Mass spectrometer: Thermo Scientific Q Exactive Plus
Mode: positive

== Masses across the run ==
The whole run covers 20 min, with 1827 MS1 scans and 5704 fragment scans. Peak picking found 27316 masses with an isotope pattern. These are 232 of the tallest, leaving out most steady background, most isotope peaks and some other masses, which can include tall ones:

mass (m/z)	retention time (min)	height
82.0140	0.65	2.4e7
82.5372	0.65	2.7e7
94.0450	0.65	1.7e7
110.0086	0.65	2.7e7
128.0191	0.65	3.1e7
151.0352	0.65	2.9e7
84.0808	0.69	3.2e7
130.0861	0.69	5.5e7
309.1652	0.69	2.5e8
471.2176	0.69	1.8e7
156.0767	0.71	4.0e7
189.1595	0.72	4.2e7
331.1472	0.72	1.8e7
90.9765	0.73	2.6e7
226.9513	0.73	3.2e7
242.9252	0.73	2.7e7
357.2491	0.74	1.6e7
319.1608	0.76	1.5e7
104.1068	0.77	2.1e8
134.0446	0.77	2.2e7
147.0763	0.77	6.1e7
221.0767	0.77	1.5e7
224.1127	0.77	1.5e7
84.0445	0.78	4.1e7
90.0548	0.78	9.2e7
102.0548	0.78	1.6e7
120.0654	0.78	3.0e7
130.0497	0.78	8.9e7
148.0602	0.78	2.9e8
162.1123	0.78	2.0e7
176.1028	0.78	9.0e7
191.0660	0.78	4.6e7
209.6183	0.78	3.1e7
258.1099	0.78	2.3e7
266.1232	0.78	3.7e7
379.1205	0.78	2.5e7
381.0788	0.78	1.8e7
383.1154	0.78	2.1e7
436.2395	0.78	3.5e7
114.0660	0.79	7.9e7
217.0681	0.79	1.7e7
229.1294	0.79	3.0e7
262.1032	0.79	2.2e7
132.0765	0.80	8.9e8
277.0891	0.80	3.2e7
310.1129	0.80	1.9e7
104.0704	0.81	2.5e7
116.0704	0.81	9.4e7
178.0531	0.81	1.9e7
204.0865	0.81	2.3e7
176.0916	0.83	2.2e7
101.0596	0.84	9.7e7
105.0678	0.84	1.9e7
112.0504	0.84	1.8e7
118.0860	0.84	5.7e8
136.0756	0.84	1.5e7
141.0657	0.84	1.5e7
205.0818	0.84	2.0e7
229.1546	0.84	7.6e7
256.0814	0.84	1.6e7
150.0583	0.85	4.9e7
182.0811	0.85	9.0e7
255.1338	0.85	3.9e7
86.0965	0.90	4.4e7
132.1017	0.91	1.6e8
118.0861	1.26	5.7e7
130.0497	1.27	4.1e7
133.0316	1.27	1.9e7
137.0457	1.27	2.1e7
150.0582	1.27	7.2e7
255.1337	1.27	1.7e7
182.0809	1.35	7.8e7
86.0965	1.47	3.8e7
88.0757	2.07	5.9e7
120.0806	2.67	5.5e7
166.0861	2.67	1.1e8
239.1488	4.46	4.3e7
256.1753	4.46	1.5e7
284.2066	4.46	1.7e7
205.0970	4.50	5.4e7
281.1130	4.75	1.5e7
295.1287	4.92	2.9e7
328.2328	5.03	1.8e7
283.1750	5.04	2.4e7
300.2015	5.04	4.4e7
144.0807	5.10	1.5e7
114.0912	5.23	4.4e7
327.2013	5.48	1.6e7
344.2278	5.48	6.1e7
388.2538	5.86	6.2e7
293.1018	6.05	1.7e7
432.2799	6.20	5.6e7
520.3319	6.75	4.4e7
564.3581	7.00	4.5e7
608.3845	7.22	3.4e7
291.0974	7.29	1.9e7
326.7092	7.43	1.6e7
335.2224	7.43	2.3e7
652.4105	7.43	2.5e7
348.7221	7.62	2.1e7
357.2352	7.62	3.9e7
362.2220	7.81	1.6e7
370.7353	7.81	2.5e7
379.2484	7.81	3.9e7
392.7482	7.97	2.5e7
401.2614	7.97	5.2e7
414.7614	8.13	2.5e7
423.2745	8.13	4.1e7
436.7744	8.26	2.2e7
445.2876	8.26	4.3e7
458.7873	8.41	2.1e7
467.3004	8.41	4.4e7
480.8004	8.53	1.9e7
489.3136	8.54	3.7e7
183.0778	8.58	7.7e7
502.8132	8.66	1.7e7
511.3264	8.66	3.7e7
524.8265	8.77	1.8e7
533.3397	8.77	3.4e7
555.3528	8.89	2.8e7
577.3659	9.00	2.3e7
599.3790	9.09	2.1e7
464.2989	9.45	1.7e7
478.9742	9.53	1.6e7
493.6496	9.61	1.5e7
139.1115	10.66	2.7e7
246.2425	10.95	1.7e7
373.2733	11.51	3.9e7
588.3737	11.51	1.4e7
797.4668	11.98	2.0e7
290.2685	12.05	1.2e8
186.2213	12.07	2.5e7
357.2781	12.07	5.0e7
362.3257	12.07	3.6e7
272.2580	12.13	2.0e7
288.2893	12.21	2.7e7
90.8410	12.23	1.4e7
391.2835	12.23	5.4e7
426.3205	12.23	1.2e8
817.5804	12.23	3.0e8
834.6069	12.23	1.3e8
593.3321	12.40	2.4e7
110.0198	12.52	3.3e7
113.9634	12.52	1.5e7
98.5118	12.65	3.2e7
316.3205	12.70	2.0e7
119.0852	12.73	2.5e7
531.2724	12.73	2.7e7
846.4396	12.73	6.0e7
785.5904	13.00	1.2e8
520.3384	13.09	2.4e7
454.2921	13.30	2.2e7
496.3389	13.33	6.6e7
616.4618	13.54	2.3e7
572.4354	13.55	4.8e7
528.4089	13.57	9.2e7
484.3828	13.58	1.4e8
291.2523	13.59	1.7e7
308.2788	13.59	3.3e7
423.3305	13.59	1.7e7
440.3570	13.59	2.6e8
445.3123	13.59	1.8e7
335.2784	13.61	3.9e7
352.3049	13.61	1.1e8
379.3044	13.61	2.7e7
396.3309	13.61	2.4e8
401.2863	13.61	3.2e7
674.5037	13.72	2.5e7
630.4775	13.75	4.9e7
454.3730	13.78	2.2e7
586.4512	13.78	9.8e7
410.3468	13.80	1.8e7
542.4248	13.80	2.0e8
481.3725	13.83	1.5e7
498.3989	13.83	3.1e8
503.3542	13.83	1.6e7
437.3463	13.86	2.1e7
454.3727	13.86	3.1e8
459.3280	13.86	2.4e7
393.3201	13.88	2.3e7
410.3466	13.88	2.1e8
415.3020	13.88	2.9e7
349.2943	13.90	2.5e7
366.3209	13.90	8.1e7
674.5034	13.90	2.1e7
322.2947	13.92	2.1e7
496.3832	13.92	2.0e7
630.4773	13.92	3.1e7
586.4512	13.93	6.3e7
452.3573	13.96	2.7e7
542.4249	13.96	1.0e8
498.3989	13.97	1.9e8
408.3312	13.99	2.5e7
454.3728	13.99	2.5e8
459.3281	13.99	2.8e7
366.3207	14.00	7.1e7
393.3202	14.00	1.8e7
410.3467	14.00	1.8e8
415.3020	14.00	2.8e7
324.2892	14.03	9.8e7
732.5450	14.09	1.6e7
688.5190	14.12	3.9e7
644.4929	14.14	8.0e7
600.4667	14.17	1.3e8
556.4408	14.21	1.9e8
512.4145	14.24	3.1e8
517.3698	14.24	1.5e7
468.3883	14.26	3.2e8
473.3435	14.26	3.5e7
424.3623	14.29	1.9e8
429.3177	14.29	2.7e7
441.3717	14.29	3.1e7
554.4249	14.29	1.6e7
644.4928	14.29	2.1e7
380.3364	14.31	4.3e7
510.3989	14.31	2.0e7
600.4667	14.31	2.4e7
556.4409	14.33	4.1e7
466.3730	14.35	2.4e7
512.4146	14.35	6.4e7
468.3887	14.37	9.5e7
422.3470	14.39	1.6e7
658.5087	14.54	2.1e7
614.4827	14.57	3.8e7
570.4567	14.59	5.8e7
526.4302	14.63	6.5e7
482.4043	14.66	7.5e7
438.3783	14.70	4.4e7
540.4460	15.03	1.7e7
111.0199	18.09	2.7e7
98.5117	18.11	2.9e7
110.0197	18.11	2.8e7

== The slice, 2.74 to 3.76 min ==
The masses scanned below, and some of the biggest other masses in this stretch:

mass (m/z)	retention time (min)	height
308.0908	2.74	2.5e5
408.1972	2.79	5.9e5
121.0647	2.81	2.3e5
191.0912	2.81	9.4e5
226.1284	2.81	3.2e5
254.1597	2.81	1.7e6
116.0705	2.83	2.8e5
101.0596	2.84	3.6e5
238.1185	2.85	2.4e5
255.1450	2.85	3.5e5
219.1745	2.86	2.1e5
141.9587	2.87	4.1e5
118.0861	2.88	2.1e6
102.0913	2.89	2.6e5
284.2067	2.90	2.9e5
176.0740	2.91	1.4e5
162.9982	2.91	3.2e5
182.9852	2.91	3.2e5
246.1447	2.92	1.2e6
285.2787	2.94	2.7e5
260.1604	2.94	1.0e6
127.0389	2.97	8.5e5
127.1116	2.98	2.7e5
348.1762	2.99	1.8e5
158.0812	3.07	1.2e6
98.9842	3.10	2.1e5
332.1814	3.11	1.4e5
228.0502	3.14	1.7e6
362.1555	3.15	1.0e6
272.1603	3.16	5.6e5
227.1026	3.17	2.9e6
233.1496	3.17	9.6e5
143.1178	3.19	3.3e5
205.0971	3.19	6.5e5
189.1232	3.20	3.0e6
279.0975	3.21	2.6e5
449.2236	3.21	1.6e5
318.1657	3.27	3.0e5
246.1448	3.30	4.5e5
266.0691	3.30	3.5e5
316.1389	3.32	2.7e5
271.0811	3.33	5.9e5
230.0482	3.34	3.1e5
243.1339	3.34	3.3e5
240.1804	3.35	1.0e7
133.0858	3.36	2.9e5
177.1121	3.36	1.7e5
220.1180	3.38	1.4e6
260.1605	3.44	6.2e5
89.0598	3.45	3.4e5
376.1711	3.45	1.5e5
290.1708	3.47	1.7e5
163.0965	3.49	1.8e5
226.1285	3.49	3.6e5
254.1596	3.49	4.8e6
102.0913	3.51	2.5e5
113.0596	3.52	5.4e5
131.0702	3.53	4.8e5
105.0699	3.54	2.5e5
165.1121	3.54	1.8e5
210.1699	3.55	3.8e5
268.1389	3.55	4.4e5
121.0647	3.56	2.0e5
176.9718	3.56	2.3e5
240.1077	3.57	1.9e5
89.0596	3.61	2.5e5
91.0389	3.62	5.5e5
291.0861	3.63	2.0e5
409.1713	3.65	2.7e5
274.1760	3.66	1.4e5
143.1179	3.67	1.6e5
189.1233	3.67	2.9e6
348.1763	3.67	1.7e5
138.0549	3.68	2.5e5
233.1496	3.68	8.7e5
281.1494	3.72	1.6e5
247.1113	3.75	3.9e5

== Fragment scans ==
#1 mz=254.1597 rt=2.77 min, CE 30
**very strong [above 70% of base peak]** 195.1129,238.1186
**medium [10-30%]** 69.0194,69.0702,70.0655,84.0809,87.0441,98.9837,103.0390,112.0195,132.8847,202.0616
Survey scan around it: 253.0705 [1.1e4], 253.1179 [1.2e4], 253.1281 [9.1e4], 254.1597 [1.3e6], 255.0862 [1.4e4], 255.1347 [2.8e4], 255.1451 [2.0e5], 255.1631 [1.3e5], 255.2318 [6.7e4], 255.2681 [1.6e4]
No formula scored well. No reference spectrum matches.

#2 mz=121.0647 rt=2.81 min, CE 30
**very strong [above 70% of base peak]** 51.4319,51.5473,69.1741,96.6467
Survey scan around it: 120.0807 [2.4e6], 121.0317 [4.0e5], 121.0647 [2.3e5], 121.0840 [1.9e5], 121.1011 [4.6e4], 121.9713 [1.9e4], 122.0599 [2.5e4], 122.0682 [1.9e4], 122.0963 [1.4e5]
Ion formula C8H9O+; adduct and structure open. Possibly formed in the source. Some main peaks are unassigned, so the spectrum may be mixed. The spectrum may be mixed.

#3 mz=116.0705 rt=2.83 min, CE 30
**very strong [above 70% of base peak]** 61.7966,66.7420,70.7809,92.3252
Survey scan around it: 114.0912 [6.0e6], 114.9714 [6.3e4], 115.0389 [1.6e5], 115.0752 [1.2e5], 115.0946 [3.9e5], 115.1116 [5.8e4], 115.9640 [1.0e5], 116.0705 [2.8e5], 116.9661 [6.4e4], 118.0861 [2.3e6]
Tentative composition C5H10NO2+. This scan alone may not settle the call. Some main peaks are unassigned, so the spectrum may be mixed.

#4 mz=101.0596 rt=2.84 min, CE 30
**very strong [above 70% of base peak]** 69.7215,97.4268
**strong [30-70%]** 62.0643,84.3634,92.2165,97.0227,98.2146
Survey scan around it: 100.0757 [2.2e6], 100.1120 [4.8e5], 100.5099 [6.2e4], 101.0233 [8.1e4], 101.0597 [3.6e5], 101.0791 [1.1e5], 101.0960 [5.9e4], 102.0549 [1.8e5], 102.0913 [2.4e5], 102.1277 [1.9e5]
Tentative composition C5H9O2+. This scan alone may not settle the call. Some main peaks are unassigned, so the spectrum may be mixed. The spectrum may be mixed.

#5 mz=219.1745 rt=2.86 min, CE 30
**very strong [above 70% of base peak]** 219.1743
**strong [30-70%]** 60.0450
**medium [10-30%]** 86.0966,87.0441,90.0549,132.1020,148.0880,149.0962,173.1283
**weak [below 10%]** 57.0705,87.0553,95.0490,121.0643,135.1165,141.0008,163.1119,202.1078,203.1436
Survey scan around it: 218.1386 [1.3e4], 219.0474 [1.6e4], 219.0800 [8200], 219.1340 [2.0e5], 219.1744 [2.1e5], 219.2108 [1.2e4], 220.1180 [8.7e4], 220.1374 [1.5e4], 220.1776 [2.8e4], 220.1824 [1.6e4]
By mass alone: 163.1119 C11H15O+, 149.0962 C10H13O+, 135.1165 C10H15+, 95.0490 C6H7O+. No formula scored well. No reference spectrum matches. The spectrum may be mixed.

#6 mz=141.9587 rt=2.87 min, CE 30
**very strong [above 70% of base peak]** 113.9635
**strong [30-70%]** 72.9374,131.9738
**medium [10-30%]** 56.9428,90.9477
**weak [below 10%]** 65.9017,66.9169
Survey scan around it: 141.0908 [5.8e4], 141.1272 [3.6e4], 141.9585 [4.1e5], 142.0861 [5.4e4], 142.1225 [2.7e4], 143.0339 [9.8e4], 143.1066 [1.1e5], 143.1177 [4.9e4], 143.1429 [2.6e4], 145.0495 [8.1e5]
Reads as inorganic or metal-containing ion.

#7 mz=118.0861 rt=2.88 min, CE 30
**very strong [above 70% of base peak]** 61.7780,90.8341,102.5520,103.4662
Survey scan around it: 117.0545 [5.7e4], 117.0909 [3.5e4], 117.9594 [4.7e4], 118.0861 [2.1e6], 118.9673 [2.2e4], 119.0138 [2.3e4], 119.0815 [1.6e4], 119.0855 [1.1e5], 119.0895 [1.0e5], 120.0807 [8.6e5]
Tentative composition C5H12NO2+. This scan alone may not settle the call. Some main peaks are unassigned, so the spectrum may be mixed.

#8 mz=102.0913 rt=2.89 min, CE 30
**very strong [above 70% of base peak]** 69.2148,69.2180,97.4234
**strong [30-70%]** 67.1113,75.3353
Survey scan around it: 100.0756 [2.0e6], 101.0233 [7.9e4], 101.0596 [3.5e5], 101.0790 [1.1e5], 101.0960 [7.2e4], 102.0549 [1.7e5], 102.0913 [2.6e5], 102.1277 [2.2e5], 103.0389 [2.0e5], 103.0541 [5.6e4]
Tentative composition C5H12NO+. This scan alone may not settle the call. Some main peaks are unassigned, so the spectrum may be mixed. The spectrum may be mixed.

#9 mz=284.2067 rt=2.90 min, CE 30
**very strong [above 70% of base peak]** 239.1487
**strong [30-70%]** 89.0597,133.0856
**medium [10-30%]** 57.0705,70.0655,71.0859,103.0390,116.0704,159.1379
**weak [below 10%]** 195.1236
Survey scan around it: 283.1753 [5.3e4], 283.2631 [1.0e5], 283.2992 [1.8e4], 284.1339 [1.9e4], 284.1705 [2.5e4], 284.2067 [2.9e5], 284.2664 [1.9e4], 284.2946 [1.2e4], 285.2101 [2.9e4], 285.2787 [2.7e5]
Ion C12H30NO6+, likely [M+NH4]+ of C12H26O6; structure open. Class: Organooxygen compounds. This scan alone may not settle the call.
Peaks: 57.0705 C4H9+ | 71.0859 C5H11+ | 89.0597 C4H9O2+ | 103.0390 C4H7O3+ | 159.1379 C9H19O2+ | 239.1487 C10H23O6+
Chance of each structure for C12H26O6 [M+NH4]+: 3,6,9,12,15-Pentaoxaheptadecan-1-ol, CCOCCOCCOCCOCCOCCO, p=49% | other, p=51%

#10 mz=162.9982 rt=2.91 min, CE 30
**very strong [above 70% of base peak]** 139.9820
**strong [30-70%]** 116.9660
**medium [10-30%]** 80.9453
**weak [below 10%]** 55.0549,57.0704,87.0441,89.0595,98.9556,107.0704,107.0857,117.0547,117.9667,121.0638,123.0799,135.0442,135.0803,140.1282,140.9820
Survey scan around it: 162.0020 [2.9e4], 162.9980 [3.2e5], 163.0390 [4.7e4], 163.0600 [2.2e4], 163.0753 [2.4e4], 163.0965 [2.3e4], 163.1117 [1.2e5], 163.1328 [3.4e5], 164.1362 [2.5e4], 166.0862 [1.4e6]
Reads as inorganic or metal-containing ion. The spectrum may be mixed.

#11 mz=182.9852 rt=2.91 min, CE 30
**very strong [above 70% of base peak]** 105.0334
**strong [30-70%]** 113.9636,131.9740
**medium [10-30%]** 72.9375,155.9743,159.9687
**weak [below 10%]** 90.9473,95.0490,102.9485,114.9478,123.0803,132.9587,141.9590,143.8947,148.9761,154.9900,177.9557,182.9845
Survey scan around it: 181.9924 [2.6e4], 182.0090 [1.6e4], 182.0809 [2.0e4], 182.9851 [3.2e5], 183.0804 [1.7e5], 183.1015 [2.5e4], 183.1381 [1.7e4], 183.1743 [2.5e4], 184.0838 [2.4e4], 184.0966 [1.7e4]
Reads as inorganic or metal-containing ion.

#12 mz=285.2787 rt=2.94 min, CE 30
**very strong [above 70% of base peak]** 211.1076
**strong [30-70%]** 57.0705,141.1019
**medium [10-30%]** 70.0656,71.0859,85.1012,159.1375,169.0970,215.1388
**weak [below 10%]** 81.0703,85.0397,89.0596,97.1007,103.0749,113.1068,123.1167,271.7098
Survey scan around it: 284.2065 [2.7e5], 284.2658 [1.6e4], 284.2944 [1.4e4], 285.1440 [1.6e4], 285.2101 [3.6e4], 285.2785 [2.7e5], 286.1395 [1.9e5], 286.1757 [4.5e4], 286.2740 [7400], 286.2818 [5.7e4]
By mass alone: 159.1375 C9H19O2+, 89.0596 C4H9O2+, 85.1012 C6H13+, 85.0397 C3H5N2O+, 81.0703 C6H9+, 71.0859 C5H11+, 70.0656 C4H8N+, 57.0705 C4H9+. Commonly read as 70.0656 (proline immonium), though other structures fit. No formula scored well. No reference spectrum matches.

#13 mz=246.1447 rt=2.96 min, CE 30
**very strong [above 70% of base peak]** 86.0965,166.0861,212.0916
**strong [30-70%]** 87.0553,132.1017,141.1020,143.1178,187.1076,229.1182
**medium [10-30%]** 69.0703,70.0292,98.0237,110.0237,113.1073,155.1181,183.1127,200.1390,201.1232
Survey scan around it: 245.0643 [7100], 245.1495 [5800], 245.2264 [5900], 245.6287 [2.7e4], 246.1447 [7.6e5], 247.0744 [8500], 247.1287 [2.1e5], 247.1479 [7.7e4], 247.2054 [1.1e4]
Ion C10H20N3O4+, likely [M+H]+ of C10H19N3O4; structure open. Class: Carboxylic acids and derivatives.
Peaks: 69.0703 C5H9+ | 70.0292 C3H4NO+ | 86.0965 C5H12N+ | 87.0553 C3H7N2O+ | 98.0237 C4H4NO2+ | 110.0237 C5H4NO2+ | 113.1073 C6H13N2+ | 132.1017 C6H14NO2+ | 141.1020 C7H13N2O+ | 143.1178 C7H15N2O+ | 155.1181 C8H15N2O+ | 166.0861 C9H12NO2+ | 183.1127 C9H15N2O2+ | 187.1076 C8H15N2O3+ | 200.1390 C9H18N3O2+ | 201.1232 C9H17N2O3+ | 229.1182 C10H17N2O4+
Chance of each structure for C10H19N3O4 [M+H]+: Asparaginyl-Isoleucine, CCC(C)C(NC(=O)C(N)CC(N)=O)C(=O)O, p=18% | Asn-Leu, CC(C)CC(NC(=O)C(N)CC(N)=O)C(=O)O, p=4% | other, p=78%

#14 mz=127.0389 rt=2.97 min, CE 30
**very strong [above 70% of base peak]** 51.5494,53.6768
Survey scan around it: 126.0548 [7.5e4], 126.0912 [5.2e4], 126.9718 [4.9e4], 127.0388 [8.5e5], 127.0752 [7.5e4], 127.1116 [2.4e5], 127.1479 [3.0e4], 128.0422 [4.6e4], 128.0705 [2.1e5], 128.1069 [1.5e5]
Ion formula C6H7O3+; adduct and structure open. This ion alone may not settle the call. Some main peaks are unassigned, so the spectrum may be mixed.

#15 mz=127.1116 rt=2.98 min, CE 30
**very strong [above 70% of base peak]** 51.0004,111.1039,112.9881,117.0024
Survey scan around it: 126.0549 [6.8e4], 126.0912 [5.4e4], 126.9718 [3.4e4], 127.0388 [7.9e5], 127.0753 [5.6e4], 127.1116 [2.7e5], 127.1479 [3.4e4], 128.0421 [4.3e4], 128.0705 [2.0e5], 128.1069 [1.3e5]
Tentative composition C8H15O+. Some main peaks are unassigned, so the spectrum may be mixed. The spectrum may be mixed.

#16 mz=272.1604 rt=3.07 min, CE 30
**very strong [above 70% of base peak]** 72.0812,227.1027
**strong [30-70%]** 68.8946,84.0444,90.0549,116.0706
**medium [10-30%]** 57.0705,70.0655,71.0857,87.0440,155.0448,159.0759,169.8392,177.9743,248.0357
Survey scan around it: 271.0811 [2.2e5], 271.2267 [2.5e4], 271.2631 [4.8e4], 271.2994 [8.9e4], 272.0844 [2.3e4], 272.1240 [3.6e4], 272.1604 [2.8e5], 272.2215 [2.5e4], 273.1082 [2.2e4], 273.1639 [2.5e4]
Tentative composition C12H22N3O4+.
Peaks: 57.0705 C4H9+ | 70.0655 C4H8N+ | 71.0857 C5H11+ | 72.0812 C4H10N+ | 84.0444 C4H6NO+ | 87.0440 C4H7O2+ | 90.0549 C3H8NO2+ | 116.0706 C5H10NO2+ | 155.0448 C6H7N2O3+ | 159.0759 C6H11N2O3+ | 227.1027 C10H15N2O4+

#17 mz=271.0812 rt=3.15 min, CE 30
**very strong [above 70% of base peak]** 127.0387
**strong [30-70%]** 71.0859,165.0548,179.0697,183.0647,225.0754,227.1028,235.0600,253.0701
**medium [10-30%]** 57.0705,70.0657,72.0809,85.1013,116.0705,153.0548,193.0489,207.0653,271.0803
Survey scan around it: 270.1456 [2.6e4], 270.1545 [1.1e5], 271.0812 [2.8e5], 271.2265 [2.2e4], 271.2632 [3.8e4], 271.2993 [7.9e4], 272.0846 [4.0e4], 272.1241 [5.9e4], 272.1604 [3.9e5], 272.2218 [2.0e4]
Neutral losses: H2O to 253.0701, 2 H2O to 235.0600, CH2O2 to 225.0754, CH2O2 + H2O to 207.0653. By mass alone: 153.0548 C8H9O3+, 127.0387 C6H7O3+, 116.0705 C5H10NO2+, 85.1013 C6H13+, 71.0859 C5H11+, 70.0657 C4H8N+. Commonly read as 70.0657 (proline immonium), though other structures fit. No formula scored well. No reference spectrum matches.

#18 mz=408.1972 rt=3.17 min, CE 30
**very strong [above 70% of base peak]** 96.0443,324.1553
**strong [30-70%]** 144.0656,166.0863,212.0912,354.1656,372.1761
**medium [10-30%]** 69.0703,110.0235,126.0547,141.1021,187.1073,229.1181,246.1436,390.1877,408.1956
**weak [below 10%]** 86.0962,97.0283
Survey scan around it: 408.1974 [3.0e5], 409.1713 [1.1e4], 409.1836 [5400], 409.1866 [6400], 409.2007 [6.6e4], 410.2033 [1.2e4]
Ion C16H30N3O9+, likely [M+H]+ of C16H29N3O9; structure open.
Peaks: 69.0703 C5H9+ | 86.0962 C5H12N+ | 96.0443 C5H6NO+ | 97.0283 C5H5O2+ | 110.0235 C5H4NO2+ | 126.0547 C6H8NO2+ | 141.1021 C7H13N2O+ | 144.0656 C6H10NO3+ | 166.0863 C9H12NO2+ | 187.1073 C8H15N2O3+ | 212.0912 C10H14NO4+ | 229.1181 C10H17N2O4+ | 324.1553 C15H22N3O5+ | 354.1656 C16H24N3O6+ | 372.1761 C16H26N3O7+ | 390.1877 C16H28N3O8+ | 408.1956 C16H30N3O9+ precursor

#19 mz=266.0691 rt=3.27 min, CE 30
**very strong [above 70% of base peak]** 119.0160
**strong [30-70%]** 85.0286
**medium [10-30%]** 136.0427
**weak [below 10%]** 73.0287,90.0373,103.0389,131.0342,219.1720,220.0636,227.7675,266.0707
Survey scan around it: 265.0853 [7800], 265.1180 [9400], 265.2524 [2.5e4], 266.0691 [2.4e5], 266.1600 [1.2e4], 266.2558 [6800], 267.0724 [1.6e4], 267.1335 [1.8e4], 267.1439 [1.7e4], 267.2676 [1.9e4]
Ion C9H16NO6S+; neutral C9H15NO6S, RDBE 3; structure open.
Peaks: 73.0287 C3H5O2+ | 85.0286 C4H5O2+ | 90.0373 C3H8NS+ | 119.0160 C4H7O2S+ | 131.0342 C5H7O4+ | 136.0427 C4H10NO2S+ | 266.0707 C9H16NO6S+ precursor

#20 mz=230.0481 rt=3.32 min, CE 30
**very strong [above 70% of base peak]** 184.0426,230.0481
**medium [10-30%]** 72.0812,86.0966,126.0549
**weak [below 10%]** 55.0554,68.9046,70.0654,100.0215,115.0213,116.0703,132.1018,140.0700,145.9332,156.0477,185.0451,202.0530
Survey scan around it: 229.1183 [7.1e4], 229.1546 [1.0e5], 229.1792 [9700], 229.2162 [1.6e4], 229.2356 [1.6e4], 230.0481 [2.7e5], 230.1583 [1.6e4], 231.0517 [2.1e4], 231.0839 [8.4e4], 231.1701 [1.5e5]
Ion formula C9H12NO4S+; adduct and structure open. Class: Carboxylic acids and derivatives.
Peaks: 70.0654 C4H8N+ | 100.0215 C4H6NS+ | 115.0213 C5H7OS+ | 116.0703 C5H10NO2+ | 126.0549 C6H8NO2+ | 140.0700 C7H10NO2+ | 156.0477 C7H10NOS+ | 184.0426 C8H10NO2S+ | 202.0530 C8H12NO3S+ | 230.0481 C9H12NO4S+ precursor

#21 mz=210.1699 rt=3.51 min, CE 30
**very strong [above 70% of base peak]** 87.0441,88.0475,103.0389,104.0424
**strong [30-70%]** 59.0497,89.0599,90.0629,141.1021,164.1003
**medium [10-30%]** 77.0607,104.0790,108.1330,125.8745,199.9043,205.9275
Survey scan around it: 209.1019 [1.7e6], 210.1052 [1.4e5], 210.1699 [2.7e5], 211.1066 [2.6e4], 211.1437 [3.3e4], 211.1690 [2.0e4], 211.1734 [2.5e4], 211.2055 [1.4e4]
No formula scored well. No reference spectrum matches.

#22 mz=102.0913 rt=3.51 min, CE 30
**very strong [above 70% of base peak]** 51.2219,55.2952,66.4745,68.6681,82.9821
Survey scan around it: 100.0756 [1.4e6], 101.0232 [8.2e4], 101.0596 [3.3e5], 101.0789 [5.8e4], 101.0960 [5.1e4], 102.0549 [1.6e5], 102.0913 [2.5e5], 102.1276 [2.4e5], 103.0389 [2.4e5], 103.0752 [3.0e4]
Tentative composition C5H12NO+. This ion alone may not settle the call. Some main peaks are unassigned, so the spectrum may be mixed. The spectrum may be mixed.

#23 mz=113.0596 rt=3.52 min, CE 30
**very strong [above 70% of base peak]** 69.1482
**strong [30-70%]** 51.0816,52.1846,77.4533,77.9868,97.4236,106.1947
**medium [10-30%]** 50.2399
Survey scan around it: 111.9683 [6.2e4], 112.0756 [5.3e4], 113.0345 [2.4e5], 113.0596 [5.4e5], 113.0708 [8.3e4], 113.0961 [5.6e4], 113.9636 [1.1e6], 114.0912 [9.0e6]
Tentative composition C6H9O2+. This ion alone may not settle the call. Some main peaks are unassigned, so the spectrum may be mixed.

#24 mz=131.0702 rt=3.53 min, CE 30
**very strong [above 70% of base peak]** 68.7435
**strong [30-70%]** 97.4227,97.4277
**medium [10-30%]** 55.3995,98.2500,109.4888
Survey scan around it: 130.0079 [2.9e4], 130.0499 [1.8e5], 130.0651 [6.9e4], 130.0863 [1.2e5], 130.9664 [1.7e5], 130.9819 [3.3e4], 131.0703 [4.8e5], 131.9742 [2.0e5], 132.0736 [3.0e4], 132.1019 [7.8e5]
Tentative composition C6H11O3+. This scan alone may not settle the call. Some main peaks are unassigned, so the spectrum may be mixed.

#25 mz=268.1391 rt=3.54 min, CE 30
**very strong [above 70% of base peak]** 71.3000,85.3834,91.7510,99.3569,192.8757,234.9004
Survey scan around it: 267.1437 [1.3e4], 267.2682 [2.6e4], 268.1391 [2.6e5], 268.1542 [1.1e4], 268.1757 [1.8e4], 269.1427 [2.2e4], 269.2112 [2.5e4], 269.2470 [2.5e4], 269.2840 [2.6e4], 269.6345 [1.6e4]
Tentative composition C10H22NO7+. This scan alone may not settle the call. Some main peaks are unassigned, so the spectrum may be mixed.

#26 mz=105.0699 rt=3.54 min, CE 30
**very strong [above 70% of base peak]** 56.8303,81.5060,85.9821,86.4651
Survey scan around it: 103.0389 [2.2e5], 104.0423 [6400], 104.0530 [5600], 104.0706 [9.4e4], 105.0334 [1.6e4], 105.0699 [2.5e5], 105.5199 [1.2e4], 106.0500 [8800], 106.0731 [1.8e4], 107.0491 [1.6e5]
Ion formula C8H9+; adduct and structure open. Possibly formed in the source. Some main peaks are unassigned, so the spectrum may be mixed.

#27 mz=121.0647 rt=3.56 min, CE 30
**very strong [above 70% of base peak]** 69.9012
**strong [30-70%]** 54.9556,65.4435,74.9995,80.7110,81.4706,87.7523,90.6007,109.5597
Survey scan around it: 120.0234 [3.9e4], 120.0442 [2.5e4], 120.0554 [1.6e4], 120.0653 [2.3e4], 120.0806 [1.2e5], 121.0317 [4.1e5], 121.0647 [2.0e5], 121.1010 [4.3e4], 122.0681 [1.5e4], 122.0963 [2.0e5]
Tentative composition C8H9O+. Some main peaks are unassigned, so the spectrum may be mixed. The spectrum may be mixed.

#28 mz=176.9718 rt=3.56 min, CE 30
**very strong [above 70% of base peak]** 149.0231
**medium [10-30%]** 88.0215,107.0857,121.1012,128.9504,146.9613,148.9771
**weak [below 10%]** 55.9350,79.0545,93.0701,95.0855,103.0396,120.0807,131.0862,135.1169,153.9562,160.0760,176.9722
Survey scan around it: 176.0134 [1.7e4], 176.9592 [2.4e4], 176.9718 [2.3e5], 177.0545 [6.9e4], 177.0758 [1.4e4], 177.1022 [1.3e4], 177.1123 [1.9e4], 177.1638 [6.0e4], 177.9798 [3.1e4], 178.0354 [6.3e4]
Reads as inorganic or metal-containing ion. This scan alone may not settle the call.

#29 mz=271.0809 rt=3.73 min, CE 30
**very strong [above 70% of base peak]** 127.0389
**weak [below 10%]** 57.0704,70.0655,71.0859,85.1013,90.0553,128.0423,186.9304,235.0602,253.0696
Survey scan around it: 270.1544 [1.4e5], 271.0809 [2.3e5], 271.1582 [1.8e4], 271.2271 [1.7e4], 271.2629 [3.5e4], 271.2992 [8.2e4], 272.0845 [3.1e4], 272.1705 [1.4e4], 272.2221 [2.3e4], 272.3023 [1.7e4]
Tentative composition C12H15O7+.
Peaks: 57.0704 C4H9+ | 71.0859 C5H11+ | 127.0389 C6H7O3+

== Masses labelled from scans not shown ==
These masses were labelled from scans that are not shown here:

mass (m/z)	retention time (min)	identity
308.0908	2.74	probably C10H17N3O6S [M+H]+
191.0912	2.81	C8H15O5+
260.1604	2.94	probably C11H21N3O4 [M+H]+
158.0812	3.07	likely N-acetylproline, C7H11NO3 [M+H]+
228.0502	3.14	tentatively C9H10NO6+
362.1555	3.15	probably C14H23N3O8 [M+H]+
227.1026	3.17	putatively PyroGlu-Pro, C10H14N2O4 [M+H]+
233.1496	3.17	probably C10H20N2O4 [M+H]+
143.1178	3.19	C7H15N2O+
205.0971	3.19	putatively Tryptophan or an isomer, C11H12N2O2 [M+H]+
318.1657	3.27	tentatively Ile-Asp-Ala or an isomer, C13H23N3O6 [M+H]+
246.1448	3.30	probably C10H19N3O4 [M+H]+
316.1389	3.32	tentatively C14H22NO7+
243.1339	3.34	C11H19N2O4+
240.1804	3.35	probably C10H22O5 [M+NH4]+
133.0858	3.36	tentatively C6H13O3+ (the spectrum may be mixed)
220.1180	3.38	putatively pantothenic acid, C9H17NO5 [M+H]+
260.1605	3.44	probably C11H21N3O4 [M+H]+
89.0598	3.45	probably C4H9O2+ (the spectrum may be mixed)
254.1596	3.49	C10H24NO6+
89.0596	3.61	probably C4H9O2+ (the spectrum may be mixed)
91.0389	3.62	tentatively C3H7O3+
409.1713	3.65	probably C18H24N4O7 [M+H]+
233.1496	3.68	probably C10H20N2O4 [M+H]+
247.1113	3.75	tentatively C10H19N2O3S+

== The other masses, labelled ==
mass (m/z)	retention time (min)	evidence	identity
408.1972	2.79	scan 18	probably C16H29N3O9 [M+H]+
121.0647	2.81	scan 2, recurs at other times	probably C8H9O+ (the spectrum may be mixed) (perhaps background, or a peak's tail)
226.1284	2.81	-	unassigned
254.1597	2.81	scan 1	unassigned
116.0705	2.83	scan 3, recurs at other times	tentatively C5H10NO2+ (the spectrum may be mixed) (perhaps background, or a peak's tail)
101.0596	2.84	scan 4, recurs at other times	tentatively C5H9O2+ (the spectrum may be mixed) (perhaps background, or a peak's tail)
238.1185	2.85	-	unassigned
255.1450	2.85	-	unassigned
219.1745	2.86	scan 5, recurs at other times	unassigned (perhaps background, or a peak's tail)
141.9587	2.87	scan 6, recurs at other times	probably an inorganic or metal-containing ion (perhaps background, or a peak's tail)
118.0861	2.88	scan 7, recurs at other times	tentatively C5H12NO2+ (the spectrum may be mixed) (perhaps background, or a peak's tail)
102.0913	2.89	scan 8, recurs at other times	tentatively C5H12NO+ (the spectrum may be mixed) (perhaps background, or a peak's tail)
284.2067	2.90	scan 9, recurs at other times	probably C12H26O6 [M+NH4]+ (perhaps background, or a peak's tail)
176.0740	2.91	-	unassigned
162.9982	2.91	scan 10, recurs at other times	probably an inorganic or metal-containing ion (perhaps background, or a peak's tail)
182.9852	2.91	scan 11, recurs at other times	probably an inorganic or metal-containing ion (perhaps background, or a peak's tail)
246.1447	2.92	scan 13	probably C10H19N3O4 [M+H]+
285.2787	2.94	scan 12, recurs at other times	unassigned (perhaps background, or a peak's tail)
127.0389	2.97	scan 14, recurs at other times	probably C6H7O3+ (the spectrum may be mixed) (perhaps background, or a peak's tail)
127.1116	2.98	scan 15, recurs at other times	tentatively C8H15O+ (the spectrum may be mixed) (perhaps background, or a peak's tail)
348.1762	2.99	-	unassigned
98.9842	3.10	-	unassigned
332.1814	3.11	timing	probably [2M+NH4]+ of the molecule that gives 158.0812 (likely N-acetylproline)
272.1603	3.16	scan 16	tentatively C12H22N3O4+
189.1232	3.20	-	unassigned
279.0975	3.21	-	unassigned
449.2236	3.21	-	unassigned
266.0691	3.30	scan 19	C9H16NO6S+
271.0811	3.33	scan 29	tentatively C12H15O7+
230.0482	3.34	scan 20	C9H12NO4S+
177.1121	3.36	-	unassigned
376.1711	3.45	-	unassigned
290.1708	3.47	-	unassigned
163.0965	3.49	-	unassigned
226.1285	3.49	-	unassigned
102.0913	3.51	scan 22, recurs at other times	tentatively C5H12NO+ (the spectrum may be mixed) (perhaps background, or a peak's tail)
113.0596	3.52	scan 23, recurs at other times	tentatively C6H9O2+ (the spectrum may be mixed) (perhaps background, or a peak's tail)
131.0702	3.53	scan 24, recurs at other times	tentatively C6H11O3+ (the spectrum may be mixed) (perhaps background, or a peak's tail)
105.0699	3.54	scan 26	probably C8H9+ (the spectrum may be mixed)
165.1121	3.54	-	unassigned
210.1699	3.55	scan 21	unassigned
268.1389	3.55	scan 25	tentatively C10H22NO7+ (the spectrum may be mixed)
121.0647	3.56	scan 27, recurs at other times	tentatively C8H9O+ (the spectrum may be mixed) (perhaps background, or a peak's tail)
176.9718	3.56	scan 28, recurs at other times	probably an inorganic or metal-containing ion (perhaps background, or a peak's tail)
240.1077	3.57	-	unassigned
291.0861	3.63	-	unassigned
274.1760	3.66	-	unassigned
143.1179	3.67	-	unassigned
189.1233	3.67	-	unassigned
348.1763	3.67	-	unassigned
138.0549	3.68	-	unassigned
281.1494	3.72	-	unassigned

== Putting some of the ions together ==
- At 3.07 min, 2 masses probably come from one molecule, likely N-acetylproline (C7H11NO3): 158.0812 [M+H]+ and 332.1814 [2M+NH4]+.